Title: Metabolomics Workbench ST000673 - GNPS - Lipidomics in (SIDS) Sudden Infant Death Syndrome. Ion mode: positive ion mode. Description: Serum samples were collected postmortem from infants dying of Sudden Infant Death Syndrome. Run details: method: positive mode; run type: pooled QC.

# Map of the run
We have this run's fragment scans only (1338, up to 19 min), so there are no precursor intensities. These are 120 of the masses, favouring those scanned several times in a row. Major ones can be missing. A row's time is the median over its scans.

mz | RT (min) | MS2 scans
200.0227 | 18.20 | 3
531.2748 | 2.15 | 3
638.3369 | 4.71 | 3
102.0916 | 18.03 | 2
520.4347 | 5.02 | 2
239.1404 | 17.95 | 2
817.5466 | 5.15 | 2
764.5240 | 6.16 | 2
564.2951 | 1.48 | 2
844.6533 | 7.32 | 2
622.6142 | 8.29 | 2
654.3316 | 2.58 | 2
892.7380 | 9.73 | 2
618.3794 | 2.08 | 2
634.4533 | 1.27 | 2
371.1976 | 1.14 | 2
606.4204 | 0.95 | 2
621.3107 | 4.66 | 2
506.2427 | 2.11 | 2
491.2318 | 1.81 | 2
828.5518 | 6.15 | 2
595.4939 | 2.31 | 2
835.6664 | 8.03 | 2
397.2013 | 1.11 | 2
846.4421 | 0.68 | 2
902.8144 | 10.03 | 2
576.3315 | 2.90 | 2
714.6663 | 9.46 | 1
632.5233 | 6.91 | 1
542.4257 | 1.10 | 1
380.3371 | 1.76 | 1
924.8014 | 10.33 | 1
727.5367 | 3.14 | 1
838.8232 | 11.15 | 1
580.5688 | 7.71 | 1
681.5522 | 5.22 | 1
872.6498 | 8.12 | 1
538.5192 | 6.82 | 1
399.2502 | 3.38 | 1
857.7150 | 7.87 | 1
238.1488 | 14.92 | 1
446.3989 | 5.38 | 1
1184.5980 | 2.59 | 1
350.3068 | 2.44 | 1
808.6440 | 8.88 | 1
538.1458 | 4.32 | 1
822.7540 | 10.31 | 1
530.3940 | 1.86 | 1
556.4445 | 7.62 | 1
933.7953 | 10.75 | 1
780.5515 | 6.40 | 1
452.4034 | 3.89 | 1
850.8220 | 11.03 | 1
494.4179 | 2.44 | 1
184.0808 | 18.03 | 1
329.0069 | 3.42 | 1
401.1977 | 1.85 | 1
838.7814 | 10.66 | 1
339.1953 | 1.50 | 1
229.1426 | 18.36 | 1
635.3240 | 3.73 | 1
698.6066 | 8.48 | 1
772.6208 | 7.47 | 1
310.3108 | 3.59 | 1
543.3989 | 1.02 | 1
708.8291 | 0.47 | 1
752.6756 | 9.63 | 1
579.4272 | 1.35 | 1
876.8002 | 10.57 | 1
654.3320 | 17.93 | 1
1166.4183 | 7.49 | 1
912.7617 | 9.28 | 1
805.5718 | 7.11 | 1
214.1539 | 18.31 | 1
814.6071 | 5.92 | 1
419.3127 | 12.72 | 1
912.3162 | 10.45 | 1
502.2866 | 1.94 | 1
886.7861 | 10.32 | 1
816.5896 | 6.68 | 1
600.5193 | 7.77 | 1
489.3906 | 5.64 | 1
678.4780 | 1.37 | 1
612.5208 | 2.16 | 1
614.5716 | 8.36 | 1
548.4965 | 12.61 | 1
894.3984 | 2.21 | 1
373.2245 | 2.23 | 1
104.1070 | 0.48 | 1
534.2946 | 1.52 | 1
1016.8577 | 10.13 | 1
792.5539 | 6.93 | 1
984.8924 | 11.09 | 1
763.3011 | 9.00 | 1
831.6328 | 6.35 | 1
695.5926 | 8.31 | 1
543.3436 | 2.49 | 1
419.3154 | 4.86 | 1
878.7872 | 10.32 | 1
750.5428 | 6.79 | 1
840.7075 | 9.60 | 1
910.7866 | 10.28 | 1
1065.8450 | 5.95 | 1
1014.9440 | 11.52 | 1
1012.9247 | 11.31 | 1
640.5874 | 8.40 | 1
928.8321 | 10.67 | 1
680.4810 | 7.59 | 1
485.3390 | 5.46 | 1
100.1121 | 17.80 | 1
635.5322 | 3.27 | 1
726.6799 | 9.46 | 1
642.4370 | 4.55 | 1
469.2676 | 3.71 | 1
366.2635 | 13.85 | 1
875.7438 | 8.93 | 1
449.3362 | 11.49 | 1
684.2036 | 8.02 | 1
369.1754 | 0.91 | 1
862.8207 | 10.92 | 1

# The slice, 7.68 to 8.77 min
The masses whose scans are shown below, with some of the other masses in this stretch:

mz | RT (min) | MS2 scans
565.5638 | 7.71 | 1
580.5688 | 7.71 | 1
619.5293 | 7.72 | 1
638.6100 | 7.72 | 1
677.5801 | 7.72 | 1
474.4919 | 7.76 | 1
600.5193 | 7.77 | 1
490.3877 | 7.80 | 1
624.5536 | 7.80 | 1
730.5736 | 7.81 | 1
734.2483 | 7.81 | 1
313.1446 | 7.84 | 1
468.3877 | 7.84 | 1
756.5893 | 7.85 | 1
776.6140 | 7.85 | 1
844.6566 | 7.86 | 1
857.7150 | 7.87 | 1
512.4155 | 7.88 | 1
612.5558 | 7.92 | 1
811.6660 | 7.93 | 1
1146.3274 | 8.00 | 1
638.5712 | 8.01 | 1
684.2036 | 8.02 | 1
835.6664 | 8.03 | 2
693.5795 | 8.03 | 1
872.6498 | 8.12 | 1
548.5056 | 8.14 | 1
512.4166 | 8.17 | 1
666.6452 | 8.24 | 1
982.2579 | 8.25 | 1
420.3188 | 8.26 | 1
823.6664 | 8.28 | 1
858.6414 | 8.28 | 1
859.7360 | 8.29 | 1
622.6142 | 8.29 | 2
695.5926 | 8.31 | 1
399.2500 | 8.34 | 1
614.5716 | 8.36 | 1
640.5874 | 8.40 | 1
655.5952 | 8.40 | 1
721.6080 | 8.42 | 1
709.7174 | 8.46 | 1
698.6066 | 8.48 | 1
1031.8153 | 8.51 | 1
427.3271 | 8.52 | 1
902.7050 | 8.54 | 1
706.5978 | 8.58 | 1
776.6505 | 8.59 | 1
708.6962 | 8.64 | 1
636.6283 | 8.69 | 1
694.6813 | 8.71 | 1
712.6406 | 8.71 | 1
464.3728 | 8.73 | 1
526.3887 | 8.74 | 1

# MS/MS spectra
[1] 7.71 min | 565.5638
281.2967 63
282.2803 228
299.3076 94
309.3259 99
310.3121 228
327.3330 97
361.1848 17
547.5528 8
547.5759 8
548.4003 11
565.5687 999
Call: Likely N-[2-(hexadecanoylamino)ethyl]octadecanamide, CCCCCCCCCCCCCCCCCC(=O)NCCNC(=O)CCCCCCCCCCCCCCC or a close isomer (C36H72N2O2, [M+H]+). Estimated probability 0.73. Class: Fatty Acyls.
Annotated peaks: 565.5687: C36H73N2O2+ precursor; 310.3121: C20H40NO+; 309.3259: C20H41N2+; 299.3076: C18H39N2O+; 282.2803: C18H36NO+; 281.2967: C18H37N2+

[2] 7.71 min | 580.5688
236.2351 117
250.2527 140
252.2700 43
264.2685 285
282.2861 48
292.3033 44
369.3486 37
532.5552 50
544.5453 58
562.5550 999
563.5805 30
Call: A weak lead: Cer 37:1;O2, C37H73NO3, [M+H]+. Estimated probability 0.68.
Annotated peaks: 562.5550: C37H72NO2+ (loss of H2O); 544.5453: C37H70NO+ (loss of 2 H2O); 264.2685: C18H34N+; 252.2700: C17H34N+; 250.2527: C17H32N+

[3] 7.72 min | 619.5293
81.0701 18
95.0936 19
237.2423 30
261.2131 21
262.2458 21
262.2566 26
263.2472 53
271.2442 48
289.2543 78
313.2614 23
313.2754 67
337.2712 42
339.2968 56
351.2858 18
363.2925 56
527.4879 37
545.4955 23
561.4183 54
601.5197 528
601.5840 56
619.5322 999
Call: Best ion formula, uncertain: C39H71O5+. This ion alone may not settle the call. Estimated probability 0.68.
Annotated peaks: 619.5322: C39H71O5+ precursor; 601.5197: C39H69O4+ (loss of H2O); 545.4955: C36H65O3+ (loss of C3H6O2); 313.2754: C19H37O3+; 289.2543: C20H33O+

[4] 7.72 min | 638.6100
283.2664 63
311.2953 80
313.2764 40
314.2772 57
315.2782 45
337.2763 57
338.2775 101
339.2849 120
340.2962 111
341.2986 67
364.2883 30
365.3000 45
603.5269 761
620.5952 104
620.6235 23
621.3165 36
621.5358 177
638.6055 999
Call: Best ion formula, uncertain: C40H80NO4+. A better scan would help confirm this.

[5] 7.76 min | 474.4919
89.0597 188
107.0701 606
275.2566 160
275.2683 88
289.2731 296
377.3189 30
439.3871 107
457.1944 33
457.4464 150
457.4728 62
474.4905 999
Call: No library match. Formula: undetermined. Small ions: 107.0701 C4H11O3+, 89.0597 C4H9O2+. Commonly read as 89.0597 (polyethylene glycol unit), though other structures fit.

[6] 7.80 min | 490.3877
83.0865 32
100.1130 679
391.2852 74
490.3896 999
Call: Likely formula C30H51NO4 ([M+H]+, ion C30H52NO4+). Estimated probability 0.87.
Annotated peaks: 490.3896: C30H52NO4+ precursor; 391.2852: C24H39O4+ (loss of C6H13N); 100.1130: C6H14N+; 83.0865: C6H11+

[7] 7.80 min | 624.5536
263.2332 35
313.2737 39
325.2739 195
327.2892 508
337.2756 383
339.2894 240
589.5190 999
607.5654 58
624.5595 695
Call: DG 35:2, C38H70O5, [M+NH4]+; diacylglycerol by its class-specific fragments. Only the total of carbons and double bonds is known.
Annotated peaks: 624.5595: C38H74NO5+ precursor; 589.5190: C38H69O4+ (loss of H2O + NH3); 339.2894: C21H39O3+; 337.2756: C21H37O3+; 327.2892: C20H39O3+; 325.2739: C20H37O3+

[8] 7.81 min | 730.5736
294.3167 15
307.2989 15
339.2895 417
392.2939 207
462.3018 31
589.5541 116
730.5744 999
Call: A weak lead: PE O-36:2, C41H80NO7P, [M+H]+. Estimated probability 0.55.
Annotated peaks: 730.5744: C41H81NO7P+ precursor; 589.5541: C39H73O3+ (loss of C2H8NO4P); 339.2895: C21H39O3+

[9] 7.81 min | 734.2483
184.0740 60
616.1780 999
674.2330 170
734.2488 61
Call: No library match. Formula candidates: C31H44NO19+ 0.13; C24H49NO22P+ 0.09.

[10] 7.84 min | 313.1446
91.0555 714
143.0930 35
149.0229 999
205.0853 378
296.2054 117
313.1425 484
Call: Likely Benzyl butyl phthalate, CCCCOC(=O)c1ccccc1C(=O)OCc1ccccc1 or a close isomer (C19H20O4, [M+H]+). Estimated probability 0.80. Class: Benzene and substituted derivatives. A better scan would help confirm this.
Annotated peaks: 313.1425: C19H21O4+ precursor; 205.0853: C12H13O3+ (loss of C7H8O); 149.0229: C8H5O3+ (loss of C11H16O)

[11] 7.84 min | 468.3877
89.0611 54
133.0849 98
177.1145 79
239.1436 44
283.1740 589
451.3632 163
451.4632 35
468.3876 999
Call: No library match. Formula candidates: C28H54NO2S+ 0.08. Neutral losses: NH3 to 451.3632.

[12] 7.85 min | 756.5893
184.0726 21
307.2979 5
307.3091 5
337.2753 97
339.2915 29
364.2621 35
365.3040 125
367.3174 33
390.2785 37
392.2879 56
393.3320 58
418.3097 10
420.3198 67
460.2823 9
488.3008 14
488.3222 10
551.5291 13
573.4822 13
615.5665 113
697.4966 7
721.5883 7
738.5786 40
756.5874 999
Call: The ion is C43H83NO7P+. Estimated probability 0.99. Class: Glycerophospholipids.
Annotated peaks: 756.5874: C43H83NO7P+ precursor; 738.5786: C43H81NO6P+ (loss of H2O); 460.2823: C23H43NO6P+; 418.3097: C22H45NO4P+; 365.3040: C23H41O3+; 364.2621: C18H39NO4P+; 339.2915: C21H39O3+; 337.2753: C21H37O3+

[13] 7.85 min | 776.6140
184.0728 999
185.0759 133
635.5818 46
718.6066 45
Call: [M+H]+ of PC 35:0, C43H86NO8P (rule-based lipid annotation).
Annotated peaks: 184.0728: C5H15NO4P+

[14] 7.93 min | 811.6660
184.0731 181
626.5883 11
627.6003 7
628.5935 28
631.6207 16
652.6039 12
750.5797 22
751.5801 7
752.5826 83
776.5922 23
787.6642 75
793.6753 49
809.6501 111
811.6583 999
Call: Level 3: SM 42:3;O2 | C47H91N2O6P | [M+H]+.
Annotated peaks: 652.6039: C44H78NO2+; 631.6207: C46H79+; 626.5883: C42H76NO2+; 184.0731: C5H15NO4P+

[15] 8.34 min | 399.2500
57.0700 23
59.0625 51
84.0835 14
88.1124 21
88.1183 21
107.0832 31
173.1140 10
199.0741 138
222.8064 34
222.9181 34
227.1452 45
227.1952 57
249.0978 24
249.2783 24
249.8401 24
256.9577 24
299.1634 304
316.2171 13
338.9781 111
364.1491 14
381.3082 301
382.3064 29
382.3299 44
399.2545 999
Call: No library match. Formula: undetermined. Small ions: 88.1124 C5H14N+, 57.0700 C4H9+.

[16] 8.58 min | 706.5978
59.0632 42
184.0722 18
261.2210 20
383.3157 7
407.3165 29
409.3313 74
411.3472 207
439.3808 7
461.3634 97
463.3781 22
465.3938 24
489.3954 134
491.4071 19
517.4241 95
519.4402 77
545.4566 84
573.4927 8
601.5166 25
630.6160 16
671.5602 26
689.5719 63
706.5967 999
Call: Level 3: TG 40:3 | C43H76O6 | [M+NH4]+.
Annotated peaks: 706.5967: C43H80NO6+ precursor; 689.5719: C43H77O6+ (loss of NH3); 671.5602: C43H75O5+ (loss of H2O + NH3); 545.4566: C35H61O4+ (loss of C8H19NO2); 519.4402: C33H59O4+ (loss of C10H21NO2); 517.4241: C33H57O4+ (loss of C10H23NO2); 489.3954: C31H53O4+; 465.3938: C29H53O4+; 463.3781: C29H51O4+; 461.3634: C29H49O4+; 411.3472: C25H47O4+; 409.3313: C25H45O4+; 407.3165: C25H43O4+; 261.2210: C18H29O+

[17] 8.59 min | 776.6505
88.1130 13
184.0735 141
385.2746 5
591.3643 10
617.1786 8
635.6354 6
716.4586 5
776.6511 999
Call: Level 3: PC O-36:0 | C44H90NO7P | [M+H]+. Only the total of carbons and double bonds is known.
Annotated peaks: 776.6511: C44H91NO7P+ precursor; 635.6354: C42H83O3+ (loss of C2H8NO4P); 184.0735: C5H15NO4P+; 88.1130: C5H14N+

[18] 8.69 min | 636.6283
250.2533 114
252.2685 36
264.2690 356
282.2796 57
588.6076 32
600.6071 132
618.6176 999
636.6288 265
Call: Level 3: Cer 41:1;O2 | C41H81NO3 | [M+H]+. Sum composition; the individual chains are not resolved.
Annotated peaks: 636.6288: C41H82NO3+ precursor; 618.6176: C41H80NO2+ (loss of H2O); 600.6071: C41H78NO+ (loss of 2 H2O); 282.2796: C18H36NO+; 264.2690: C18H34N+; 250.2533: C17H32N+

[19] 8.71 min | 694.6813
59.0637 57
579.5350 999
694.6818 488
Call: Likely inorganic or metal-containing ion. Estimated probability 0.80.

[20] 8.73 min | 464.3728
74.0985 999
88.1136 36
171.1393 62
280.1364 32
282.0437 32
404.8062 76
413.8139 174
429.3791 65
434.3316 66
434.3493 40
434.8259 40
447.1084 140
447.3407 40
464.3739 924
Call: Best ion formula, uncertain: C28H50NO4+. A better scan would help confirm this. Much of the strong signal is not assigned to this ion.

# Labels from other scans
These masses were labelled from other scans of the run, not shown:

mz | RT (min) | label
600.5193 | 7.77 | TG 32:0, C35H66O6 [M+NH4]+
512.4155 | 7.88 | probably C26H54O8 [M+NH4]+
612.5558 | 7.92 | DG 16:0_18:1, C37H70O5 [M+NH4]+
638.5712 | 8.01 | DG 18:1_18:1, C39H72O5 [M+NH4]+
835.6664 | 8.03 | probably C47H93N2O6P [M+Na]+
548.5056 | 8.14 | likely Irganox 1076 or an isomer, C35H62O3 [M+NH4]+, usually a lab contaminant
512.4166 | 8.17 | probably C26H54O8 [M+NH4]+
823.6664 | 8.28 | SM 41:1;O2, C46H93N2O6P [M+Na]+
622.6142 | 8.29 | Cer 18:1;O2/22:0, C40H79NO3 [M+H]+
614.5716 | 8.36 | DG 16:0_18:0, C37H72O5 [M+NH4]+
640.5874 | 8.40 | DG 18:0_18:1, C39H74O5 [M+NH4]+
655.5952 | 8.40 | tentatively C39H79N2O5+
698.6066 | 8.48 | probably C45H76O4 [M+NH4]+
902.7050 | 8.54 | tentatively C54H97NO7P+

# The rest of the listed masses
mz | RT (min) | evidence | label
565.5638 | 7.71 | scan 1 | likely N-[2-(hexadecanoylamino)ethyl]octadecanamide or an isomer, C36H72N2O2 [M+H]+, usually a lab contaminant
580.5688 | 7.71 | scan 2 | tentatively Cer 37:1;O2, C37H73NO3 [M+H]+
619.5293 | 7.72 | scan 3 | tentatively C39H71O5+
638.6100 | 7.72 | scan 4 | tentatively C40H80NO4+
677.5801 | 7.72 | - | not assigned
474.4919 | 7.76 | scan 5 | not assigned
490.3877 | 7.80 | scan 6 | probably C30H51NO4 [M+H]+
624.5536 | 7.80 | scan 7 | DG 35:2, C38H70O5 [M+NH4]+
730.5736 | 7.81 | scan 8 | tentatively PE O-36:2, C41H80NO7P [M+H]+
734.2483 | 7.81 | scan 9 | not assigned
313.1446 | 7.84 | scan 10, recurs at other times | likely Benzyl butyl phthalate or an isomer, C19H20O4 [M+H]+, usually a lab contaminant (perhaps background, or a peak's tail)
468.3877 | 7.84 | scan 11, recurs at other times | not assigned (perhaps background, or a peak's tail)
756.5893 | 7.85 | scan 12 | C43H83NO7P+
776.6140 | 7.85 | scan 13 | PC 35:0, C43H86NO8P [M+H]+
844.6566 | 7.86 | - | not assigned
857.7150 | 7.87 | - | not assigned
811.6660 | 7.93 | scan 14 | SM 42:3;O2, C47H91N2O6P [M+H]+
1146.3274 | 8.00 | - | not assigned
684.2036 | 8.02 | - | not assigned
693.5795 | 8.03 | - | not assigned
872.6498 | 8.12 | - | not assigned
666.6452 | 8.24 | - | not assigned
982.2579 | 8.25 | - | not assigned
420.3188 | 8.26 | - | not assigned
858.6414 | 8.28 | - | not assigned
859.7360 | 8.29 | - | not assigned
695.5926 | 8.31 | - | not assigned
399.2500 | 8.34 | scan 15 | not assigned
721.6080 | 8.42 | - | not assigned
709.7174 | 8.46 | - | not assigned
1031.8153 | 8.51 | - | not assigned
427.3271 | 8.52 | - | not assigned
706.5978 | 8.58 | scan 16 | TG 40:3, C43H76O6 [M+NH4]+
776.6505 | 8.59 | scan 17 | PC O-36:0, C44H90NO7P [M+H]+
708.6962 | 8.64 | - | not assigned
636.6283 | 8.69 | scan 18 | Cer 41:1;O2, C41H81NO3 [M+H]+
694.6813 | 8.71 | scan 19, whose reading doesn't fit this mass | not assigned
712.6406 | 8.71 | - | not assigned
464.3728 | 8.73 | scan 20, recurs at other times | tentatively C28H50NO4+ (the spectrum may be mixed) (perhaps background, or a peak's tail)
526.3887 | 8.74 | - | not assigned